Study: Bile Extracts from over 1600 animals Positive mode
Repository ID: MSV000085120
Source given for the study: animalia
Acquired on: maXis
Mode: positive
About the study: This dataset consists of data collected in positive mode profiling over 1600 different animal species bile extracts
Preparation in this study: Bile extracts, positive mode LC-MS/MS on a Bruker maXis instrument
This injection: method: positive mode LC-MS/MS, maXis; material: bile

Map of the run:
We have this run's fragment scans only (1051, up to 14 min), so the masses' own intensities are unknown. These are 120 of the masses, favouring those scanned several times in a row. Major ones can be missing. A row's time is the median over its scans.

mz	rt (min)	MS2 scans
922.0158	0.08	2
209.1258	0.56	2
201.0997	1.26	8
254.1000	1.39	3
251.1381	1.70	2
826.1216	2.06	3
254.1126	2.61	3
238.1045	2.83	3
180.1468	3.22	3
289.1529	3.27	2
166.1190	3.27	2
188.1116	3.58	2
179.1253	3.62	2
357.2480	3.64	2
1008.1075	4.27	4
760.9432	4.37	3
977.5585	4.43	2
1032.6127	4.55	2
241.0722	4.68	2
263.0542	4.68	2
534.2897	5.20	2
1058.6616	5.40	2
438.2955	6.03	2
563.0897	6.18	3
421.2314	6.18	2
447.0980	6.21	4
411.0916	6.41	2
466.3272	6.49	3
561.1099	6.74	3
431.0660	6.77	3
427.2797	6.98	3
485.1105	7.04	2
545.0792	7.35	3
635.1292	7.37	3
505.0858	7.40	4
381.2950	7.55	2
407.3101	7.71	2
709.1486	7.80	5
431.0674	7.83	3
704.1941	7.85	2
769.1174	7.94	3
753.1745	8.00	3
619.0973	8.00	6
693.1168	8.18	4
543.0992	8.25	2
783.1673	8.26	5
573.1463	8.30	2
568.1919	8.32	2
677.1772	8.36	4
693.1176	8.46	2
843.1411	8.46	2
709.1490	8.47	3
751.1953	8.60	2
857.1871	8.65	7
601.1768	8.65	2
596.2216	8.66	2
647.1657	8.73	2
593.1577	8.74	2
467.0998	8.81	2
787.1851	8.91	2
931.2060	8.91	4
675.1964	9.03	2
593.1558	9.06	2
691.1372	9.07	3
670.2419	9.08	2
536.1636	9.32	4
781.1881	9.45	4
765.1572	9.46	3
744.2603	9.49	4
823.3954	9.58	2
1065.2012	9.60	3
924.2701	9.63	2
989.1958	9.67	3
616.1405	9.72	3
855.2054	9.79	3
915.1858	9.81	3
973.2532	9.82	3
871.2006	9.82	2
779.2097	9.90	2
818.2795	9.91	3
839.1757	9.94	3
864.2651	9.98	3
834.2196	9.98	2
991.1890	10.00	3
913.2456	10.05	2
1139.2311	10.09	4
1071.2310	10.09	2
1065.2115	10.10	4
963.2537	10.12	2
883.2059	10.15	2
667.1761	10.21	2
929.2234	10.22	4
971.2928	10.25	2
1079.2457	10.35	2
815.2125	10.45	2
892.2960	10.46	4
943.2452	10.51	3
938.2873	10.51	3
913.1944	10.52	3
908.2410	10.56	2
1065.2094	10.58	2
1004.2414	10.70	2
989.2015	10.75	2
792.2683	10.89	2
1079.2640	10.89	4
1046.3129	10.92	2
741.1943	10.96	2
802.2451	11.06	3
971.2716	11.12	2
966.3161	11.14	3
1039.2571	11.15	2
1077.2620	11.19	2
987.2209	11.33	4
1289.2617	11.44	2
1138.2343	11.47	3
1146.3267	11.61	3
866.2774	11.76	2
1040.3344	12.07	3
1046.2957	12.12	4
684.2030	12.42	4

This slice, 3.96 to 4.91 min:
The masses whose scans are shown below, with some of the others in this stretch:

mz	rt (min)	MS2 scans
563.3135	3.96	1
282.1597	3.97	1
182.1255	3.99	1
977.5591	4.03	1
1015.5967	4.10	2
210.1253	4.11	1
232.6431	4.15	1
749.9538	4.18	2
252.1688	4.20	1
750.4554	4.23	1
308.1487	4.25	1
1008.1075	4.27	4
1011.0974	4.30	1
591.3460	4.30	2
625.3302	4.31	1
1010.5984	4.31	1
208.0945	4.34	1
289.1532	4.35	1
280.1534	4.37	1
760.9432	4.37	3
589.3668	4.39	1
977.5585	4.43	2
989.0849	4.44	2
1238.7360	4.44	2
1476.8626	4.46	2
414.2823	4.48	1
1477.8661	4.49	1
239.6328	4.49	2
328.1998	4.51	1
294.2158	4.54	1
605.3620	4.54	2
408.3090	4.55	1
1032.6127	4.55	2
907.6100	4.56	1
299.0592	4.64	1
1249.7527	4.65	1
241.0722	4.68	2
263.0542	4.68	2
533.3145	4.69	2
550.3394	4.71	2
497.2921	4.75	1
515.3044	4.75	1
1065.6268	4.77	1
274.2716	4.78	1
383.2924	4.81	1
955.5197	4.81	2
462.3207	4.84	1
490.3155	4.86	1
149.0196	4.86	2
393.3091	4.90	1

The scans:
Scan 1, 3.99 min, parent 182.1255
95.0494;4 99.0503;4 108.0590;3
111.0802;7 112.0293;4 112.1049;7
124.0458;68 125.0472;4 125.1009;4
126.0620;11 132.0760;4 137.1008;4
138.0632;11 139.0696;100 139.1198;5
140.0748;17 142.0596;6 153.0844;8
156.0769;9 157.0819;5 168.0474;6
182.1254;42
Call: Mass differences fit C4H8 to 126.0620.

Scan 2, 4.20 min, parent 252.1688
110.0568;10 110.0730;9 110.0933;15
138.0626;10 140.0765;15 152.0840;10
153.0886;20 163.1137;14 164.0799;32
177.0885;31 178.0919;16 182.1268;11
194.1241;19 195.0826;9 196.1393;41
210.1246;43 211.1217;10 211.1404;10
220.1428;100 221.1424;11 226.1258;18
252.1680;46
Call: Best ion formula, uncertain: C13H22N3O2+. A better scan would help confirm this.

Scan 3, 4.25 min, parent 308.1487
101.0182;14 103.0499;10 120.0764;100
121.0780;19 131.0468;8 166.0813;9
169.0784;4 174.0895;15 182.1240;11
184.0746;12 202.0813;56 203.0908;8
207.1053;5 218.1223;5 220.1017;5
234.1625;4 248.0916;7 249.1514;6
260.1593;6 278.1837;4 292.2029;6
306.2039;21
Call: Likely formula C16H21NO5 ([M+H]+, ion C16H22NO5+). Confidence 0.79. Likely class: Carboxylic acids and derivatives.
Ranked candidates for C16H21NO5 [M+H]+:
  7-[[(1S)-1-carboxy-2-phenylethyl]amino]-7-oxoheptanoic acid, O=C(O)CCCCCC(=O)NC(Cc1ccccc1)C(=O)O (in silico) 0.12
  something else 0.88
Peak assignments:
  174.0895 C11H12NO+ (loss of C5H10O4)
  203.0908 C9H15O5+ (loss of C7H7N)
  248.0916 C13H14NO4+ (loss of C3H8O)

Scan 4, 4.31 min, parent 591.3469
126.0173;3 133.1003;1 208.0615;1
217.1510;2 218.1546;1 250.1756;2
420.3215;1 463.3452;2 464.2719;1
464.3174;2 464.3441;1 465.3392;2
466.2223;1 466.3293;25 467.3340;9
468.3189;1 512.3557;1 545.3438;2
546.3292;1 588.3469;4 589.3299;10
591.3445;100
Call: Fragments with one fitting formula: 133.1003 C10H13+, 126.0173 C5H4NO3+.

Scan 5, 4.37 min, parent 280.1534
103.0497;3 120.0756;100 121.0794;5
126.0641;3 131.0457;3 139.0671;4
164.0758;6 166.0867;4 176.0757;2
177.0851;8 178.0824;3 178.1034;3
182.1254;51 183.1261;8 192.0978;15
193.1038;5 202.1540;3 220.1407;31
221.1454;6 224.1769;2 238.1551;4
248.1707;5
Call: The ion is C15H22NO4+. Some main peaks are unassigned, so the spectrum may be mixed.

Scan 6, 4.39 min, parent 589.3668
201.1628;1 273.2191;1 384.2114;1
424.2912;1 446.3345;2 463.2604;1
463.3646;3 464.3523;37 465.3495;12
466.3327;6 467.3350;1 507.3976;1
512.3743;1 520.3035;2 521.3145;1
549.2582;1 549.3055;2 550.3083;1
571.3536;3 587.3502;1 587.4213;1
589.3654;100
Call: Tentative formulas, best first: C29H53N2O10+, score 0.24.

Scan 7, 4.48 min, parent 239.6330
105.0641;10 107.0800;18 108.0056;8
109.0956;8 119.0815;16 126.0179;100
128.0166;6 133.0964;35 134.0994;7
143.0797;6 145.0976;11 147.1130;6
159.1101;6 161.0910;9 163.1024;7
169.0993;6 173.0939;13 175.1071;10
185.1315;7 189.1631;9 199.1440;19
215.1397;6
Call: Unassigned.

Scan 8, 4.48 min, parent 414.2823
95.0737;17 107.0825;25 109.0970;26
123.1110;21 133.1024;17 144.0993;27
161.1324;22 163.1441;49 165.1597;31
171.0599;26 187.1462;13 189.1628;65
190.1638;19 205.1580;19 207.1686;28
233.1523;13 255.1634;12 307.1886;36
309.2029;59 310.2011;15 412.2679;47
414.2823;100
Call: Fragments with one fitting formula: 161.1324 C12H17+.

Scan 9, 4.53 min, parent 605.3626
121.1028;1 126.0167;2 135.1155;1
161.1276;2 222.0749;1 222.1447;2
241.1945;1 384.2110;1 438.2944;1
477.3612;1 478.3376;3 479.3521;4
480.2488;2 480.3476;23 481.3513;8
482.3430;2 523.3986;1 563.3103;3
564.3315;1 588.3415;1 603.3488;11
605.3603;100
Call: Tentative formulas, best first: C29H53N2O11+, score 0.10. Mass differences fit C3H6 to 563.3103.

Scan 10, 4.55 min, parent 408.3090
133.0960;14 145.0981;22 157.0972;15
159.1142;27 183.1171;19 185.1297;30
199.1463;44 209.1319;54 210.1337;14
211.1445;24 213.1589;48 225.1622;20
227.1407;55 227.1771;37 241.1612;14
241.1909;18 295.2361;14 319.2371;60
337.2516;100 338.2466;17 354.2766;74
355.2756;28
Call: Best ion formula, uncertain: C24H42NO4+. A better scan would help confirm this. Some main peaks are unassigned, so the spectrum may be mixed.

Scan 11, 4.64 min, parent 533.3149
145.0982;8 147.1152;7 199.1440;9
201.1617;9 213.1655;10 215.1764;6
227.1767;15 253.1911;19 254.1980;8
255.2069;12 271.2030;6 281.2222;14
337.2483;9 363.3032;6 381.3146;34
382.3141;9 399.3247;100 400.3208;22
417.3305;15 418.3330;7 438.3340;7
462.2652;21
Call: C27H48O8S, [M+H]+: CC(CCCC(C)(O)COS(=O)(=O)O)C1CCC2C3C(O)CC4CC(O)CCC4(C)C3CC(O)C12C or an isomer (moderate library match).
Peak assignments:
  147.1152 C11H15+
  201.1617 C15H21+
  213.1655 C13H25S+
  215.1764 C16H23+
  227.1767 C17H23+
  253.1911 C19H25+
  255.2069 C19H27+
  281.2222 C21H29+
  363.3032 C24H43S+ (loss of C3H6O8)
  381.3146 C24H45OS+ (loss of C3H4O7)
  399.3247 C24H47O2S+ (loss of C3H2O6)

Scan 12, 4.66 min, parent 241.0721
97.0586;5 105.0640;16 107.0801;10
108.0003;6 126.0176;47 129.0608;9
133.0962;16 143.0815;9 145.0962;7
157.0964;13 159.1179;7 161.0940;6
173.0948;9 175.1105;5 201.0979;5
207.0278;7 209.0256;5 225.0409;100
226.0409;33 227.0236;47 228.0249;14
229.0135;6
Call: Reads as siloxane background ion. A better scan would help confirm this. Confidence 0.88.

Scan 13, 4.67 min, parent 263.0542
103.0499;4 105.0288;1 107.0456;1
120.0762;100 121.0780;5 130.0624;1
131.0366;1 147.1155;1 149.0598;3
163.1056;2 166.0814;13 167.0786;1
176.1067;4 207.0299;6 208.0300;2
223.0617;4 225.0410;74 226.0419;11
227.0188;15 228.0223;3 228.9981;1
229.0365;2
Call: Reads as siloxane background ion. A better scan would help confirm this. Confidence 0.93.

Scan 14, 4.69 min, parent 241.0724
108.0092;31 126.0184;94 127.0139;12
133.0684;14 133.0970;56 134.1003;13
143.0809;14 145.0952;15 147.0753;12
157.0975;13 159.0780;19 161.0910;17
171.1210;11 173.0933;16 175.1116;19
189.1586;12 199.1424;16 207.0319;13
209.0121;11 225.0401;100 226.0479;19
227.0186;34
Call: Reads as siloxane background ion. A better scan would help confirm this. Confidence 0.83.

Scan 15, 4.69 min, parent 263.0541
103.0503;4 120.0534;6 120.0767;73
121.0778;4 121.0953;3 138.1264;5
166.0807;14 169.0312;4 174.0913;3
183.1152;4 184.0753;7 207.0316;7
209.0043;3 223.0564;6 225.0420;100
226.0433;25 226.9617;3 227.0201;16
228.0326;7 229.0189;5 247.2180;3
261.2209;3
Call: Reads as siloxane background ion. A better scan would help confirm this. Confidence 0.93.

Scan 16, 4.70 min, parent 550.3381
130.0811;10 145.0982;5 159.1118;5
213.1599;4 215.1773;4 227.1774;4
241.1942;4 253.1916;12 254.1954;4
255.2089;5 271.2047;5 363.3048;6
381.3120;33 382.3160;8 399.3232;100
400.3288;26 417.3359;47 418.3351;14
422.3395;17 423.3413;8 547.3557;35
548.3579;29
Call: Elutes with scan 11, and together they fit one molecule, C27H48O8S, as [M+H]+ there and [M+NH4]+ here. [M+NH4]+ of C27H48O8S; probably CC(CCCC(C)(O)COS(=O)(=O)O)C1CCC2C3C(O)CC4CC(O)CCC4(C)C3CC(O)C12C or a near isomer. Confidence 0.85. Likely class: Steroids and steroid derivatives.
Ranked candidates for C27H48O8S [M+NH4]+:
  CC(CCCC(C)(O)COS(=O)(=O)O)C1CCC2C3C(O)CC4CC(O)CCC4(C)C3CC(O)C12C 0.17
  5b-Cyprinol sulfate, CC(CCCC(CO)COS(=O)(=O)O)C1CCC2C3C(O)CC4CC(O)CCC4(C)C3CC(O)C12C 0.08
  something else 0.75
Peak assignments:
  253.1916 C19H25+
  255.2089 C19H27+
  271.2047 C19H27O+
  399.3232 C24H47O2S+ (loss of C3H5NO6)
  417.3359 C24H49O3S+ (loss of C3H3NO5)
  423.3413 C26H47O4+ (loss of CH5NO4S)

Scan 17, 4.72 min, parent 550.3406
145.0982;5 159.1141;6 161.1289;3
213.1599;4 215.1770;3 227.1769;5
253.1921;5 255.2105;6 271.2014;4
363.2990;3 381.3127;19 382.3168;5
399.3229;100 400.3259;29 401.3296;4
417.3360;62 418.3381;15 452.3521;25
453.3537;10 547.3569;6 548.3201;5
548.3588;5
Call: Comes out with scan 11, and together they fit one molecule, C27H48O8S, as [M+H]+ there and [M+NH4]+ here. So this ion is probably C27H52NO8S+.
Peak assignments:
  227.1769 C17H23+
  253.1921 C19H25+
  381.3127 C24H45OS+ (loss of C3H7NO7)
  399.3229 C24H47O2S+ (loss of C3H5NO6)
  417.3360 C24H49O3S+ (loss of C3H3NO5)
  452.3521 C23H50NO7+ (loss of C4H2OS)

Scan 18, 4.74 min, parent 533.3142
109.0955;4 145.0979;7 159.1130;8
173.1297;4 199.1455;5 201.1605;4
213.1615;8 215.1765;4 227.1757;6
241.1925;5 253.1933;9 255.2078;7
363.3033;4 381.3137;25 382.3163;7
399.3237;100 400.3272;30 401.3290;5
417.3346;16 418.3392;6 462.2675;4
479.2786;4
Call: Elutes with scan 16, and together they fit one molecule, C27H48O8S, as [M+NH4]+ there and [M+H]+ here. The ion is then C27H49O8S+.
Peak assignments:
  199.1455 C15H19+
  213.1615 C16H21+
  215.1765 C16H23+
  241.1925 C18H25+
  253.1933 C19H25+
  255.2078 C19H27+
  381.3137 C24H45OS+ (loss of C3H4O7)
  399.3237 C24H47O2S+ (loss of C3H2O6)
  417.3346 C24H49O3S+ (loss of C3O5)
  479.2786 C27H43O5S+ (loss of 3 H2O)

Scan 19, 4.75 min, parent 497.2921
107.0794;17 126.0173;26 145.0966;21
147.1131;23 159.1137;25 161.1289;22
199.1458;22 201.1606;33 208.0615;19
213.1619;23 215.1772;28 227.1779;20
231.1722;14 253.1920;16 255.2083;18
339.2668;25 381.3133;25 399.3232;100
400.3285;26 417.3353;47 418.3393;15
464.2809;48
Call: Elutes with scan 11, and together they fit one molecule, C27H48O8S, as [M+H]+ there and [M+H-2H2O]+ here. Going by this scan only: [M+H-2H2O]+ of C27H48O8S: 5b-Cyprinol sulfate, CC(CCCC(CO)COS(=O)(=O)O)C1CCC2C3C(O)CC4CC(O)CCC4(C)C3CC(O)C12C, or an isomer much like it. Confidence 0.95.
Ranked candidates for C27H48O8S [M+H-2H2O]+:
  5b-Cyprinol sulfate, CC(CCCC(CO)COS(=O)(=O)O)C1CCC2C3C(O)CC4CC(O)CCC4(C)C3CC(O)C12C 0.29
  something else 0.71
Peak assignments:
  199.1458 C15H19+
  201.1606 C15H21+
  213.1619 C16H21+
  215.1772 C16H23+
  227.1779 C17H23+
  231.1722 C16H23O+
  253.1920 C19H25+
  255.2083 C19H27+
  381.3133 C24H45OS+ (loss of C3O5)
  399.3232 C27H43O2+ (loss of H2O4S)
  417.3353 C27H45O3+ (loss of SO3)

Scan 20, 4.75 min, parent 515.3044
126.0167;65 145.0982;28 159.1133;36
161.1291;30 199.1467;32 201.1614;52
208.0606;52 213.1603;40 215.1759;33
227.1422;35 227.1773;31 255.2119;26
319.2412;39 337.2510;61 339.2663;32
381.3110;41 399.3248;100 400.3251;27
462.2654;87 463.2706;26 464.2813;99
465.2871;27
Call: Appears at about the same time as scan 19, and the two masses fit one molecule, C27H48O8S, as [M+H-2H2O]+ there and [M+H-H2O]+ here. So this ion is probably C27H47O7S+.

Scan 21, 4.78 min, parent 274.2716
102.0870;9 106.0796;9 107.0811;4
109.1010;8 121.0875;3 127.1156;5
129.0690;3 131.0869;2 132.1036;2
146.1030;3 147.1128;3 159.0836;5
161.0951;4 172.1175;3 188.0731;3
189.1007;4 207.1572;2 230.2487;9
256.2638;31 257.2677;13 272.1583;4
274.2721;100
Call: Best ion formula, uncertain: C16H36NO2+.

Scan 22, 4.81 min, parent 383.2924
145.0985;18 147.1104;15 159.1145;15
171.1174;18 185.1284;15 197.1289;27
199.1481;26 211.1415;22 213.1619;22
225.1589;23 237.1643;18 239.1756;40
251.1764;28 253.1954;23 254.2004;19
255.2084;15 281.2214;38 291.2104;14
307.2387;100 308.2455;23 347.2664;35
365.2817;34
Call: The ion is C26H39O2+. A better scan would help confirm this.

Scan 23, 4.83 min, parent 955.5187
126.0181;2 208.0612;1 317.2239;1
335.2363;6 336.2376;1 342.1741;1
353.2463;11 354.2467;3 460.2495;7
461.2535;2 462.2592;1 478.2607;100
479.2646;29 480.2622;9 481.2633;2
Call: Best ion formula, uncertain: C52H79N2O10S2+. This ion alone may not settle the call. Confidence 0.68.

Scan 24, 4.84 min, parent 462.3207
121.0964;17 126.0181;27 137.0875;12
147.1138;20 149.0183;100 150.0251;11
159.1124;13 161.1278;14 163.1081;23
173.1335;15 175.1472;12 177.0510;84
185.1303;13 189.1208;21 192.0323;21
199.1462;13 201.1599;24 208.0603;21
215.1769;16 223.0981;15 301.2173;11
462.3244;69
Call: Fragments with one fitting formula: 126.0181 C5H4NO3+.

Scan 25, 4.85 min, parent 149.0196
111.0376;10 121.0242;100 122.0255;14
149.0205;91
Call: Best ion formula, uncertain: C6H6NaO3+. May be an in-source fragment. Confidence 0.67.
Peak assignments:
  121.0242 C5H6NaO2+ (loss of CO)
  149.0205 precursor

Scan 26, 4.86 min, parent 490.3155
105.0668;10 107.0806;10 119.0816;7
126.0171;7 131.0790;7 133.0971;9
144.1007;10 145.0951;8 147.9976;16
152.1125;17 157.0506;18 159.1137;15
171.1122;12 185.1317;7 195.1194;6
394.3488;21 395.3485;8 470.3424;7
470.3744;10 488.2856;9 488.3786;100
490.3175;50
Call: Fragments with one fitting formula: 145.0951 C6H13N2O2+, 126.0171 C5H4NO3+.

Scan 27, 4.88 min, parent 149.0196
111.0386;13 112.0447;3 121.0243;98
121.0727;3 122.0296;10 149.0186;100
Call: Best ion formula, uncertain: C6H6NaO3+. May be an in-source fragment. Confidence 0.51.
Peak assignments:
  121.0243 C5H6NaO2+ (loss of CO)
  149.0186 precursor

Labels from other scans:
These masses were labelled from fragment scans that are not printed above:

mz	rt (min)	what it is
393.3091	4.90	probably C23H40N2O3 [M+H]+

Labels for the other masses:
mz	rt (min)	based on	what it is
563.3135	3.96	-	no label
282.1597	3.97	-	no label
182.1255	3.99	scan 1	no label
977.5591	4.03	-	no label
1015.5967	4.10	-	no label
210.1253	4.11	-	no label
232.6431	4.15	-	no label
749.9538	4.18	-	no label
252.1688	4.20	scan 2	tentatively C13H22N3O2+
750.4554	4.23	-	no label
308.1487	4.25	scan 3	probably C16H21NO5 [M+H]+
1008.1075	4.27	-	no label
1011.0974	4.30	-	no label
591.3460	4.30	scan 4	no label
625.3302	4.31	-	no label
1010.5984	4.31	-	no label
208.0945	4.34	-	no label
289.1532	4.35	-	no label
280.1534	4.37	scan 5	probably C15H22NO4+ (the spectrum may be mixed)
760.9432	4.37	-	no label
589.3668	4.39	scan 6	no label
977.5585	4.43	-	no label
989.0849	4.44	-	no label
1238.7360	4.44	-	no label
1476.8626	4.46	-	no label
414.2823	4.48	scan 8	no label
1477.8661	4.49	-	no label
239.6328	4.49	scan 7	no label
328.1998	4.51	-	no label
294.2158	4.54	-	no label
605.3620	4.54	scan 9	no label
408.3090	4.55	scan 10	tentatively C24H42NO4+ (the spectrum may be mixed)
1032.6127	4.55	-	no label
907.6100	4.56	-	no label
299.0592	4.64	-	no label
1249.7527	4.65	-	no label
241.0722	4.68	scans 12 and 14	probably a siloxane background ion
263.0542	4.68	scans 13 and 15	probably a siloxane background ion
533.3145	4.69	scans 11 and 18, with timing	probably [M+H]+ of the molecule that gives 550.3394 (C27H48O8S)
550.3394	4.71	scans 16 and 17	likely CC(CCCC(C)(O)COS(=O)(=O)O)C1CCC2C3C(O)CC4CC(O)CCC4(C)C3CC(O)C12C or an isomer, C27H48O8S [M+NH4]+
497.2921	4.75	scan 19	5b-Cyprinol sulfate or an isomer, C27H48O8S [M+H-2H2O]+
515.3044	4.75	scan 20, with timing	probably [M+H-H2O]+ of the molecule that gives 497.2921 (5b-Cyprinol sulfate or an isomer)
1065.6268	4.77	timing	probably [2M+H]+ of the molecule that gives 550.3394 (C27H48O8S)
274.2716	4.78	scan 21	tentatively C16H36NO2+
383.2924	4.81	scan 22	probably C26H39O2+
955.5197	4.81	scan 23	tentatively C52H79N2O10S2+
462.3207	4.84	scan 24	no label
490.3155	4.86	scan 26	no label
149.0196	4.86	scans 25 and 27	tentatively C6H6NaO3+

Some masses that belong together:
- At 4.71 min, 3 masses probably come from one molecule, likely CC(CCCC(C)(O)COS(=O)(=O)O)C1CCC2C3C(O)CC4CC(O)CCC4(C)C3CC(O)C12C or an isomer (C27H48O8S): 550.3394 [M+NH4]+, 533.3145 [M+H]+ and 1065.6268 [2M+H]+.
- At 4.75 min, 2 masses probably come from one molecule, 5b-Cyprinol sulfate or an isomer (C27H48O8S): 497.2921 [M+H-2H2O]+ and 515.3044 [M+H-H2O]+.